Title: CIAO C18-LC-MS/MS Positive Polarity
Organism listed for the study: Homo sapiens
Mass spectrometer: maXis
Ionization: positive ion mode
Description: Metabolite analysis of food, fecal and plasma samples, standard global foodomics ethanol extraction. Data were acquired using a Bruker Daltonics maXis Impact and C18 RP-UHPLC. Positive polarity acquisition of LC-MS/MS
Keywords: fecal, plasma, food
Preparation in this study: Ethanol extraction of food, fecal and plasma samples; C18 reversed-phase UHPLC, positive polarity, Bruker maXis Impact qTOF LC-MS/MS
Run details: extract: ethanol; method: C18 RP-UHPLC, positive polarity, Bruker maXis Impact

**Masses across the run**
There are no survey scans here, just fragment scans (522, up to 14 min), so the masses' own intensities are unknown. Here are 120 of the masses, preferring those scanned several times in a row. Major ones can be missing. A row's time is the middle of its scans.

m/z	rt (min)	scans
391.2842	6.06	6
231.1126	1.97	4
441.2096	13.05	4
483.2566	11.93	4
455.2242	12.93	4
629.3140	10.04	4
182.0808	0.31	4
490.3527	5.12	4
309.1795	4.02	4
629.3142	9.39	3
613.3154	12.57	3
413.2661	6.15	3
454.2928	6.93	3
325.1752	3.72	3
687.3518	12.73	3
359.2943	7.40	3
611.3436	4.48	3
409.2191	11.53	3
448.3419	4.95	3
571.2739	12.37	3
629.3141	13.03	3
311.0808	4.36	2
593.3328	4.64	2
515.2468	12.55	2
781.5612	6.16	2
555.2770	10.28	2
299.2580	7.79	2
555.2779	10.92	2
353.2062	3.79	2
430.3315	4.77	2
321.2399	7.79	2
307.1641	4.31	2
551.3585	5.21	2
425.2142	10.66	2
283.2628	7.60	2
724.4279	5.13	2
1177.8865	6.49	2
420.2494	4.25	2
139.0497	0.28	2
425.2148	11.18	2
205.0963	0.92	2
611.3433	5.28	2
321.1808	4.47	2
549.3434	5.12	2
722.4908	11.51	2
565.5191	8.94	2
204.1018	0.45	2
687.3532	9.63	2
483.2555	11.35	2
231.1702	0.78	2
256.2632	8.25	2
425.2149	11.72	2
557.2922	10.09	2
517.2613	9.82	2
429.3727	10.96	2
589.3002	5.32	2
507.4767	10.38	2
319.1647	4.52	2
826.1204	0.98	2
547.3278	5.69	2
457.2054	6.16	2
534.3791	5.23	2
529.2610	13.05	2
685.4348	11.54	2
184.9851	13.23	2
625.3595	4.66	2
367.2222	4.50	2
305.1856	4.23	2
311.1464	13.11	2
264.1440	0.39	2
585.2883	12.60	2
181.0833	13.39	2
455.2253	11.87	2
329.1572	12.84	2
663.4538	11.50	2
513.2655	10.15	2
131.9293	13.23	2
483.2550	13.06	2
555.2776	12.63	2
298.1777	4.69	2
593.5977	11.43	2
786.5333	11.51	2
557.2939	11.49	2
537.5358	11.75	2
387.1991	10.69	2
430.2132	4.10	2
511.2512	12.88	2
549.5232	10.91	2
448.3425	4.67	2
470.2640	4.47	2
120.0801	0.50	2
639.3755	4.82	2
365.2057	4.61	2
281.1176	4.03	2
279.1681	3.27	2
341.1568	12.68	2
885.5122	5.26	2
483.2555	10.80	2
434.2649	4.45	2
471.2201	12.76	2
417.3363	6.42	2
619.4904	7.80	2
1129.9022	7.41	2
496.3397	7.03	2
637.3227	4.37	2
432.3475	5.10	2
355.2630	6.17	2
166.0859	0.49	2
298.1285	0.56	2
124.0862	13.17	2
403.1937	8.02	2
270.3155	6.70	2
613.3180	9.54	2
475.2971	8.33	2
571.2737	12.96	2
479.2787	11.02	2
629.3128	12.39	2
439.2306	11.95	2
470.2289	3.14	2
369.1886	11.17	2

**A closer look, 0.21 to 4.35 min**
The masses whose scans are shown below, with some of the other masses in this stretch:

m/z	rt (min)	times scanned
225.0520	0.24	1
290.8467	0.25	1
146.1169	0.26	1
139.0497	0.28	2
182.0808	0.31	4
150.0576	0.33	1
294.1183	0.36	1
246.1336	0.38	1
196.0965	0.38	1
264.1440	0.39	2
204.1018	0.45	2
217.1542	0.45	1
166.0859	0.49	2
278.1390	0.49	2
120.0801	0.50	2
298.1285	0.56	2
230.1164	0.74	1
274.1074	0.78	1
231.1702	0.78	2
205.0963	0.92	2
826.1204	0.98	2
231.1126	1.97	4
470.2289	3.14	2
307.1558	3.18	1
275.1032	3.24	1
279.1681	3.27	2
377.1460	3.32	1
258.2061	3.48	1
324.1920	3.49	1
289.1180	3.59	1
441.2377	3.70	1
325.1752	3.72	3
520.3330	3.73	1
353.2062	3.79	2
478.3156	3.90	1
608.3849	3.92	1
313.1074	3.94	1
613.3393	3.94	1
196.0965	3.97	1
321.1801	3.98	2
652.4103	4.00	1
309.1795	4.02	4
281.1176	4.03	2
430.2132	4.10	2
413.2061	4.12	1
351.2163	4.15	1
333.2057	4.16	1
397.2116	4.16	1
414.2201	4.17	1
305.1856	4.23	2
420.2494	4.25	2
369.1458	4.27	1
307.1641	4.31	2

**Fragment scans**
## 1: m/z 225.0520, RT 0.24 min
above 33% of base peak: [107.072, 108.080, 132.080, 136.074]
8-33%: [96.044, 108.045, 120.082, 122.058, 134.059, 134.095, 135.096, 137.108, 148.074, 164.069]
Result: No confident formula. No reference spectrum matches.

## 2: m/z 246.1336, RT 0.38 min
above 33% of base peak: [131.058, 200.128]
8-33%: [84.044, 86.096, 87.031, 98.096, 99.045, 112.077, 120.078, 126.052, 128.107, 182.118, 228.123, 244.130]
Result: Ion formula C11H20NO5+; adduct and structure open. Another ion of the same compound would help confirm this.
Fragment ions:
200.128 C10H18NO3+ loss of CH2O2
128.107 C7H14NO+
98.096 C6H12N+
86.096 C5H12N+
84.044 C4H6NO+

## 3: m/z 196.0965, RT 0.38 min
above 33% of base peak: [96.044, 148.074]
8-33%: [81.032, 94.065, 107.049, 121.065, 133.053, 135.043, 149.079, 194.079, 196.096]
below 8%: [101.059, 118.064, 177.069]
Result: Ion formula C10H14NO3+; adduct and structure open.
Fragment ions:
196.096 C10H14NO3+ precursor
148.074 C9H10NO+ loss of CH4O2
135.043 C8H7O2+ loss of C2H7NO
121.065 C8H9O+ loss of C2H5NO2
118.064 C8H8N+ loss of C2H6O3
107.049 C7H7O+ loss of C3H7NO2
101.059 C5H9O2+ loss of C5H5NO
96.044 C5H6NO+
94.065 C6H8N+
81.032 C5H5O+

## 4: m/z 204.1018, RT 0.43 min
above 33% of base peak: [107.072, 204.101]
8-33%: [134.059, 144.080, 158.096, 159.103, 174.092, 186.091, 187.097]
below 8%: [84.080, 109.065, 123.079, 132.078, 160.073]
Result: Ion formula C12H14NO2+; adduct and structure open.
Structure candidates for C12H13NO2 [M+H]+, most likely first:
11% Cc1ccc(Cc2ccc(CO)o2)cn1 (in silico)
89% other
Fragment ions:
204.101 C12H14NO2+ precursor
186.091 C12H12NO+ loss of H2O
159.103 C11H13N+•
158.096 C11H12N+ loss of CH2O2
144.080 C10H10N+ loss of C2H4O2
134.059 C8H8NO+ loss of C4H6O
109.065 C7H9O+ loss of C5H5NO
107.072 C7H9N+•
84.080 C5H10N+

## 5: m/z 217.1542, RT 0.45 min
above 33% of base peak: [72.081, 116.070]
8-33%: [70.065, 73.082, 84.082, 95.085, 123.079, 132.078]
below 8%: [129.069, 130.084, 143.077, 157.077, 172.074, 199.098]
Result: Likely formula C10H20N2O3 ([M+H]+, ion C10H21N2O3+). Likely class: Carboxylic acids and derivatives.
Structure candidates for C10H20N2O3 [M+H]+, most likely first:
16% Valylvaline, CC(C)C(N)C(=O)NC(C(=O)O)C(C)C
84% other
Fragment ions:
116.070 C5H10NO2+
95.085 C7H11+
72.081 C4H10N+
70.065 C4H8N+

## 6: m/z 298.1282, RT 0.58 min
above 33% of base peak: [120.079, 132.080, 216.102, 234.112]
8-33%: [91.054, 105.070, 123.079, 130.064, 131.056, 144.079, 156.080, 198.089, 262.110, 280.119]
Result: Likely formula C14H19NO6 ([M+H]+, ion C14H20NO6+). Likely class: Carboxylic acids and derivatives.
Structure candidates for C14H19NO6 [M+H]+, most likely first:
28% O=C(O)C(Cc1ccccc1)NCC1(O)OCC(O)C1O
5% O=CC(NC(Cc1ccccc1)C(=O)O)C(O)C(O)CO (in silico)
3% O=C(O)C(Cc1ccccc1)N=CC(O)C(O)C(O)CO (in silico)
64% other
Fragment ions:
234.112 C13H16NO3+ loss of CH2O2 + H2O
216.102 C13H14NO2+
156.080 C11H10N+
132.080 C9H10N+
130.064 C9H8N+
120.079 C8H10N+
91.054 C7H7+

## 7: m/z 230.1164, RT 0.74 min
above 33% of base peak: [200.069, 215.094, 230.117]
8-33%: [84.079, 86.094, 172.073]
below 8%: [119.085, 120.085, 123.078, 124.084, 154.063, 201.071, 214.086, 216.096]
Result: Best ion formula, uncertain: C14H16NO2+. This spectrum alone may not be enough to confirm it.
Fragment ions:
230.117 C14H16NO2+ precursor
215.094 C13H13NO2+•
214.086 C13H12NO2+ loss of CH4
200.069 C12H10NO2+ loss of C2H6

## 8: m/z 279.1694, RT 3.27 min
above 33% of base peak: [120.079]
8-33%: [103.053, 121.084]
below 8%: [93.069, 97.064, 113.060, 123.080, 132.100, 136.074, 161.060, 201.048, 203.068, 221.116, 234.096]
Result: [M+H]+ of C15H22N2O3; a weak lead is 2-[[(2S)-2-amino-3-phenylpropanoyl]amino]hexanoic acid, CCCCC(NC(=O)C(N)Cc1ccccc1)C(=O)O or something close to it. Likely class: Carboxylic acids and derivatives.
Fragment ions:
120.079 C8H10N+
103.053 C8H7+
97.064 C6H9O+

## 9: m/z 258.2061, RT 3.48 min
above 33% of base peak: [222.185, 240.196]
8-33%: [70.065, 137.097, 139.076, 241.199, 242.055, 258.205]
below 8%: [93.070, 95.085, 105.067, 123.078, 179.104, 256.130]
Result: Ion formula C14H28NO3+; adduct and structure open. This scan alone may not settle the call.

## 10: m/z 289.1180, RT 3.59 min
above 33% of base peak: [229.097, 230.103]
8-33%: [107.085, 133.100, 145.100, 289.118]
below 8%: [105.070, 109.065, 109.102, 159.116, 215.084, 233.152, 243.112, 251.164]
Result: Likely formula C15H16N2O4 ([M+H]+, ion C15H17N2O4+).
Fragment ions:
289.118 C15H17N2O4+ precursor
243.112 C14H15N2O2+ loss of CH2O2
230.103 C13H14N2O2+•
229.097 C13H13N2O2+ loss of C2H4O2
159.116 C12H15+
145.100 C11H13+
133.100 C10H13+
107.085 C8H11+
105.070 C8H9+

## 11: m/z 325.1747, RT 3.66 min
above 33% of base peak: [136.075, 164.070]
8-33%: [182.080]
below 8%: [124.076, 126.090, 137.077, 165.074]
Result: Best ion formula, uncertain: C16H25N2O5+. This spectrum alone may not be enough to confirm it.
Fragment ions:
182.080 C9H12NO3+
164.070 C9H10NO2+
136.075 C8H10NO+
126.090 C7H12NO+
124.076 C7H10NO+

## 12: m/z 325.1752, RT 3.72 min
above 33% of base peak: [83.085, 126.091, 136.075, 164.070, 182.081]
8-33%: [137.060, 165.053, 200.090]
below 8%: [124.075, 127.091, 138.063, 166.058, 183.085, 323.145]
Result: Best ion formula, uncertain: C16H25N2O5+. This spectrum alone may not be enough to confirm it.
Fragment ions:
200.090 C9H14NO4+
182.081 C9H12NO3+
165.053 C9H9O3+
164.070 C9H10NO2+
136.075 C8H10NO+
126.091 C7H12NO+
124.075 C7H10NO+
83.085 C6H11+

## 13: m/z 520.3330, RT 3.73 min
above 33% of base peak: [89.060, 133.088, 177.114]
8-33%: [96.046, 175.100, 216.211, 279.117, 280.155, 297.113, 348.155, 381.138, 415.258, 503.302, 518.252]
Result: Ion formula C22H50NO12+; adduct and structure open. Likely class: Organooxygen compounds.
Fragment ions:
503.302 C22H47O12+ loss of NH3
177.114 C11H15NO+•
89.060 C4H9O2+

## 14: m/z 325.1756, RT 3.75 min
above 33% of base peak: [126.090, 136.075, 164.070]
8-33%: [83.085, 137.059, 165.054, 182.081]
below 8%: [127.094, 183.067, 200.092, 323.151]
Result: Best ion formula, uncertain: C16H25N2O5+.
Fragment ions:
182.081 C9H12NO3+
165.054 C9H9O3+
164.070 C9H10NO2+
136.075 C8H10NO+
126.090 C7H12NO+
83.085 C6H11+

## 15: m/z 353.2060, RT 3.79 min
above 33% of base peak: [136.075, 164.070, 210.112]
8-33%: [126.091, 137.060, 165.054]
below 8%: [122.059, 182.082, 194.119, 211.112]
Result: By mass alone: 136.075 C8H10NO+, 126.091 C7H12NO+. Ranked ion formulas (unconfirmed): C18H29N2O5+ 0.12. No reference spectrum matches.

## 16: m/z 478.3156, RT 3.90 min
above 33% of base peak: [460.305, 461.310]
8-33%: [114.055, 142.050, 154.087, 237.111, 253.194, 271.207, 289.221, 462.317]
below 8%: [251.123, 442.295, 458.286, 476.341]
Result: Likely formula C27H43NO6 ([M+H]+, ion C27H44NO6+). Likely class: Steroids and steroid derivatives.
Structure candidates for C27H43NO6 [M+H]+, most likely first:
34% Pingbeimine C, CC1CCC2N(C1)CC1C(C(O)CC3(O)C1CC1C3C(O)C(=O)C3CC(O)CCC31C)C2(C)O
4% CC1CCC2N(C1)CC1CC3CC4C(C(O)C(=O)C5CC(O)CCC54C)C3(O)C(O)C1C2(C)O
62% other
Fragment ions:
460.305 C27H42NO5+ loss of H2O
253.194 C19H25+
114.055 C5H8NO2+

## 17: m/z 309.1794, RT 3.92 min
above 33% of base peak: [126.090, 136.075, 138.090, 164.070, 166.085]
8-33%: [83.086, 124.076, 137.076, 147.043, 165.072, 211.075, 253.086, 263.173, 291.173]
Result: Losses from the precursor: CH2O2 to 263.173. By mass alone: 138.090 C8H12NO+, 136.075 C8H10NO+, 126.090 C7H12NO+. No confident formula. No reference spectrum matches.

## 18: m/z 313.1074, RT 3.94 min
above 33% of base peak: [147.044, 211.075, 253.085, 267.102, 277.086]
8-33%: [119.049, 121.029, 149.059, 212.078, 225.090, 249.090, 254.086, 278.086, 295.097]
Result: Likely formula C18H16O5 ([M+H]+, ion C18H17O5+).
Structure candidates for C18H16O5 [M+H]+, most likely first:
7% O=C1CCc2ccc(O)c(c2)Oc2cccc(c2)C2OC2CO1
3% Combretastatin D-1, O=C1CCc2ccc(O)c(c2)Oc2ccc(cc2)C2OC2CO1
90% other
Fragment ions:
277.086 C18H13O3+ loss of 2 H2O
253.085 C16H13O3+ loss of C2H4O2
249.090 C17H13O2+ loss of CH2O2 + H2O
225.090 C15H13O2+ loss of C3H4O3
211.075 C14H11O2+
149.059 C9H9O2+
147.044 C9H7O2+
121.029 C7H5O2+
119.049 C8H7O+

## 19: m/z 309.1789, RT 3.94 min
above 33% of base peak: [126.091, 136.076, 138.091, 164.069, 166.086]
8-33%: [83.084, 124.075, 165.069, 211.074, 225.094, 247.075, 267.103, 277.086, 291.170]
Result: By mass alone: 138.091 C8H12NO+, 126.091 C7H12NO+, 124.075 C7H10NO+. No confident formula. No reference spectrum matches.

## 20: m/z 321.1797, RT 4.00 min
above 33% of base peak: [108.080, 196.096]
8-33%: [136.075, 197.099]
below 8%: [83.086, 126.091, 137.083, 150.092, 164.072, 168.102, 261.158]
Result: Best ion formula, uncertain: C17H25N2O4+. This scan alone may not settle the call.
Fragment ions:
196.096 C10H14NO3+
168.102 C9H14NO2+
136.075 C8H10NO+
126.091 C7H12NO+
108.080 C7H10N+
83.086 C6H11+

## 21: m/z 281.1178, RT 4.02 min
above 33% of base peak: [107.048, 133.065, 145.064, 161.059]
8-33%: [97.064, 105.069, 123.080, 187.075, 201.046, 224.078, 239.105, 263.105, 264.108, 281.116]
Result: Ion formula C18H17O3+; adduct and structure open.
Structure candidates, most likely first:
24% Enterolactone, O=C1OCC(Cc2cccc(O)c2)C1Cc1cccc(O)c1 as [M+H-H2O]+
9% O=CC(=Cc1ccc(O)cc1)CC=Cc1ccc(O)cc1 as [M+H]+
67% other
Fragment ions:
281.116 C18H17O3+ precursor
263.105 C18H15O2+ loss of H2O
239.105 C16H15O2+ loss of C2H2O
187.075 C12H11O2+ loss of C6H6O
161.059 C10H9O2+
145.064 C10H9O+
133.065 C9H9O+
107.048 C7H7O+
105.069 C8H9+
97.064 C6H9O+

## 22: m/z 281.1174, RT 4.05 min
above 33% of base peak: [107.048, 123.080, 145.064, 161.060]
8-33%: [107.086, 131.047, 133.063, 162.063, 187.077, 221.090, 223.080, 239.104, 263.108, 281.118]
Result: Ion formula C18H17O3+; adduct and structure open. This scan alone may not settle the call.
Structure candidates for C18H16O3 [M+H]+, most likely first:
23% O=CC(=Cc1ccc(O)cc1)CC=Cc1ccc(O)cc1
13% CC1c2cc(C=CC=O)ccc2OC1c1ccc(O)cc1
4% 1-(2-hydroxyphenyl)-5-(2-methoxyphenyl)penta-1,4-dien-3-one, COc1ccccc1C=CC(=O)C=Cc1ccccc1O
60% other
Fragment ions:
281.118 C18H17O3+ precursor
145.064 C10H9O+
107.086 C8H11+
107.048 C7H7O+

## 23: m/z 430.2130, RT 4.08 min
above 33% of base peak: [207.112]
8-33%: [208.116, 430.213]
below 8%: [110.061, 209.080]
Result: Best ion formula, uncertain: C23H29FN3O4+. Likely class: Organooxygen compounds.
Structure candidates for C23H28FN3O4 [M+H]+, most likely first:
13% Cc1nc2n(c(=O)c1CCN1CCC(C(=O)c3ccc(F)cc3O)CC1)CCCC2O
4% Cc1nc2n(c(=O)c1CCN1CCC(C(=O)c3ccc(O)cc3F)CC1)CCCC2O
3% Cc1nc2n(c(=O)c1CCN1CCC(C(=O)c3ccc(F)cc3O)CC1)C(O)CCC2 (in silico)
80% other
Fragment ions:
430.213 C23H29FN3O4+ precursor
110.061 C3H9FNO2+

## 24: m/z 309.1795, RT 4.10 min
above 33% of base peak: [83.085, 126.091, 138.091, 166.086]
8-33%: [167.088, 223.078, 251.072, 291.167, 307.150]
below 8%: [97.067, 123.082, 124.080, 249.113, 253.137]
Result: Losses from the precursor: H2O to 291.167. By mass alone: 166.086 C9H12NO2+, 126.091 C7H12NO+, 83.085 C6H11+. Ranked ion formulas (unconfirmed): C16H25N2O4+ 0.29. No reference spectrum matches.

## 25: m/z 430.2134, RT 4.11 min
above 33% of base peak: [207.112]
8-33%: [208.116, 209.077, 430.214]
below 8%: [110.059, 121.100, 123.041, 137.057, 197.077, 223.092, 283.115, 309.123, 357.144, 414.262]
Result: Best ion formula, uncertain: C23H29FN3O4+.
Structure candidates for C23H28FN3O4 [M+H]+, most likely first:
12% Cc1nc2n(c(=O)c1CCN1CCC(C(=O)c3ccc(F)cc3O)CC1)CCCC2O
4% Cc1nc2n(c(=O)c1CCN1CCC(C(=O)c3ccc(O)cc3F)CC1)CCCC2O
3% Cc1nc2n(c(=O)c1CCN1CCC(C(=O)c3ccc(F)cc3O)CC1)C(O)CCC2 (in silico)
81% other
Fragment ions:
430.214 C23H29FN3O4+ precursor
207.112 C11H15N2O2+
110.059 C6H8NO+

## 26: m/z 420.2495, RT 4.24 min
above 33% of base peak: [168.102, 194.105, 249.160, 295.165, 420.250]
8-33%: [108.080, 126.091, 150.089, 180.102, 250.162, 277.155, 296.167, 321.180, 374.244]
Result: Best ion formula, uncertain: C22H34N3O5+.
Fragment ions:
420.250 C22H34N3O5+ precursor
321.180 C17H25N2O4+ loss of C5H9NO
295.165 C15H23N2O4+
249.160 C14H21N2O2+
194.105 C10H14N2O2+•
180.102 C10H14NO2+
168.102 C9H14NO2+
126.091 C7H12NO+
108.080 C7H10N+

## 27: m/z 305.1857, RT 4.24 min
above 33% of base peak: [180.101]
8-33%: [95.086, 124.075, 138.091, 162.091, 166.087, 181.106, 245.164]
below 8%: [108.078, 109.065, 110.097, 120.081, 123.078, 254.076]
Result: Losses from the precursor: C2H4O2 to 245.164. By mass alone: 138.091 C8H12NO+, 124.075 C7H10NO+, 109.065 C7H9O+. Ranked ion formulas (unconfirmed): C17H25N2O3+ 0.42. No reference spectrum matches.

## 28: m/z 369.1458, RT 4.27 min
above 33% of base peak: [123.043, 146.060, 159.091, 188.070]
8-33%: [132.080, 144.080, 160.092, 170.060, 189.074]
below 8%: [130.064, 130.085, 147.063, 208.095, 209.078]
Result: Likely formula C20H20N2O5 ([M+H]+, ion C20H21N2O5+). Likely class: Carboxylic acids and derivatives.
Structure candidates for C20H20N2O5 [M+H]+, most likely first:
20% O=C(CCc1ccc(O)c(O)c1)NC(Cc1c[nH]c2ccccc12)C(=O)O (in silico)
80% other
Fragment ions:
188.070 C11H10NO2+
170.060 C11H8NO+
159.091 C10H11N2+
146.060 C9H8NO+
144.080 C10H10N+
132.080 C9H10N+
130.085 C6H12NO2+
130.064 C9H8N+

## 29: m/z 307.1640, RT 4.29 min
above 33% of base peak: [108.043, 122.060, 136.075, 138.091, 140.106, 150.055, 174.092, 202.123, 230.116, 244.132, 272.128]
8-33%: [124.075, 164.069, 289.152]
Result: Ion formula C16H23N2O4+; adduct and structure open.
Fragment ions:
289.152 C16H21N2O3+ loss of H2O
272.128 C16H18NO3+ loss of H2O + NH3
244.132 C15H18NO2+ loss of CH5NO2
230.116 C14H16NO2+ loss of C2H7NO2
164.069 C9H10NO2+
150.055 C8H8NO2+
140.106 C8H14NO+
138.091 C8H12NO+
136.075 C8H10NO+
124.075 C7H10NO+
122.060 C7H8NO+
108.043 C6H6NO+

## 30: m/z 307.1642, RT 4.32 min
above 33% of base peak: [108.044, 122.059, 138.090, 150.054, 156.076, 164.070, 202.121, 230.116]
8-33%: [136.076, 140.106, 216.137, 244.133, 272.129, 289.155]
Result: Likely formula C16H22N2O4 ([M+H]+, ion C16H23N2O4+).
Fragment ions:
244.133 C15H18NO2+ loss of CH5NO2
230.116 C14H16NO2+ loss of C2H7NO2
216.137 C14H18NO+ loss of C2H5NO3
202.121 C13H16NO+
164.070 C9H10NO2+
150.054 C8H8NO2+
140.106 C8H14NO+
138.090 C8H12NO+
136.076 C8H10NO+
122.059 C7H8NO+
108.044 C6H6NO+

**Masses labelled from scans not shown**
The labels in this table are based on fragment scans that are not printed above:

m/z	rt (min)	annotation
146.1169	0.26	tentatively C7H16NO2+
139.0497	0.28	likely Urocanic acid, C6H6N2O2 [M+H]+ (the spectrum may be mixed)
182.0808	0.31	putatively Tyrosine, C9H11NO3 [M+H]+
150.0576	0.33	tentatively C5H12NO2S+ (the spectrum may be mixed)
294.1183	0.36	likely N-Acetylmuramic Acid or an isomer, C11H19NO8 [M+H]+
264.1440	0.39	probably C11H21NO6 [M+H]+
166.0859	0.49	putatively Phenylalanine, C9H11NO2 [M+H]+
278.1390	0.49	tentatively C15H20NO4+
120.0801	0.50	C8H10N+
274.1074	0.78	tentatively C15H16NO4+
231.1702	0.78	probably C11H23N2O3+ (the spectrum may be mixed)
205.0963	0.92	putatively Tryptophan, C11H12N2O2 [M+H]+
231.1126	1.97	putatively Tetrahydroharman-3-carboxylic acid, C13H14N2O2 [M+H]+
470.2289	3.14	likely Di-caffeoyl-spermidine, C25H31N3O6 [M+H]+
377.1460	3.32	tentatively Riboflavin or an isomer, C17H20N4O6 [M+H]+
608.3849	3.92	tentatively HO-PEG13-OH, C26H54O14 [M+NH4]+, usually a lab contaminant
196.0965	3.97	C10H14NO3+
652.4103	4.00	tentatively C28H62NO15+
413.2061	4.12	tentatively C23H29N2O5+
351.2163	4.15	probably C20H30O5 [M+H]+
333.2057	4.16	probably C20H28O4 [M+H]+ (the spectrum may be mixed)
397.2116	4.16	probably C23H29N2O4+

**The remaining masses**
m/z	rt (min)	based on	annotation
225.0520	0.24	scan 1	unknown
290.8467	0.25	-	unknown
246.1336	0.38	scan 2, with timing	probably [M+H-H2O]+ of the molecule that gives 264.1440 (C11H21NO6)
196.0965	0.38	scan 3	C10H14NO3+
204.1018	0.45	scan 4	C12H14NO2+
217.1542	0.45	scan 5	probably C10H20N2O3 [M+H]+
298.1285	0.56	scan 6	probably C14H19NO6 [M+H]+
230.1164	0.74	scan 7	tentatively C14H16NO2+
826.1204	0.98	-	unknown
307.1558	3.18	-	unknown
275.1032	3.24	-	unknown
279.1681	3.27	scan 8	tentatively 2-[[(2S)-2-amino-3-phenylpropanoyl]amino]hexanoic acid or an isomer, C15H22N2O3 [M+H]+
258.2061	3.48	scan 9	probably C14H28NO3+
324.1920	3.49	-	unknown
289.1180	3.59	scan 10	probably C15H16N2O4 [M+H]+
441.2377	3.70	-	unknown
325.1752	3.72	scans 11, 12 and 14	tentatively C16H25N2O5+
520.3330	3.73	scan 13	C22H50NO12+
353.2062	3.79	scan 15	unknown
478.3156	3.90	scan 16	probably C27H43NO6 [M+H]+
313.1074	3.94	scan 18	probably C18H16O5 [M+H]+
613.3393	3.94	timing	probably [M+Na]+ of the molecule that gives 608.3849 (tentatively HO-PEG13-OH), usually a lab contaminant
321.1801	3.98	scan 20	tentatively C17H25N2O4+
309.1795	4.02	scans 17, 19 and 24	unknown
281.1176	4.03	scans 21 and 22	C18H17O3+
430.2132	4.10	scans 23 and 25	tentatively C23H29FN3O4+
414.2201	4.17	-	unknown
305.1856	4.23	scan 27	unknown
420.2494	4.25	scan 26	tentatively C22H34N3O5+
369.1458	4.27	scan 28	probably C20H20N2O5 [M+H]+
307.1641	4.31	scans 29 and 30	probably C16H22N2O4 [M+H]+

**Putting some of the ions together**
- At 0.39 min, 2 masses probably come from one molecule, C11H21NO6: 264.1440 [M+H]+ and 246.1336 [M+H-H2O]+.
- At 3.92 min, 2 masses probably come from one molecule, tentatively HO-PEG13-OH (C26H54O14), usually a lab contaminant: 608.3849 [M+NH4]+ and 613.3393 [M+Na]+.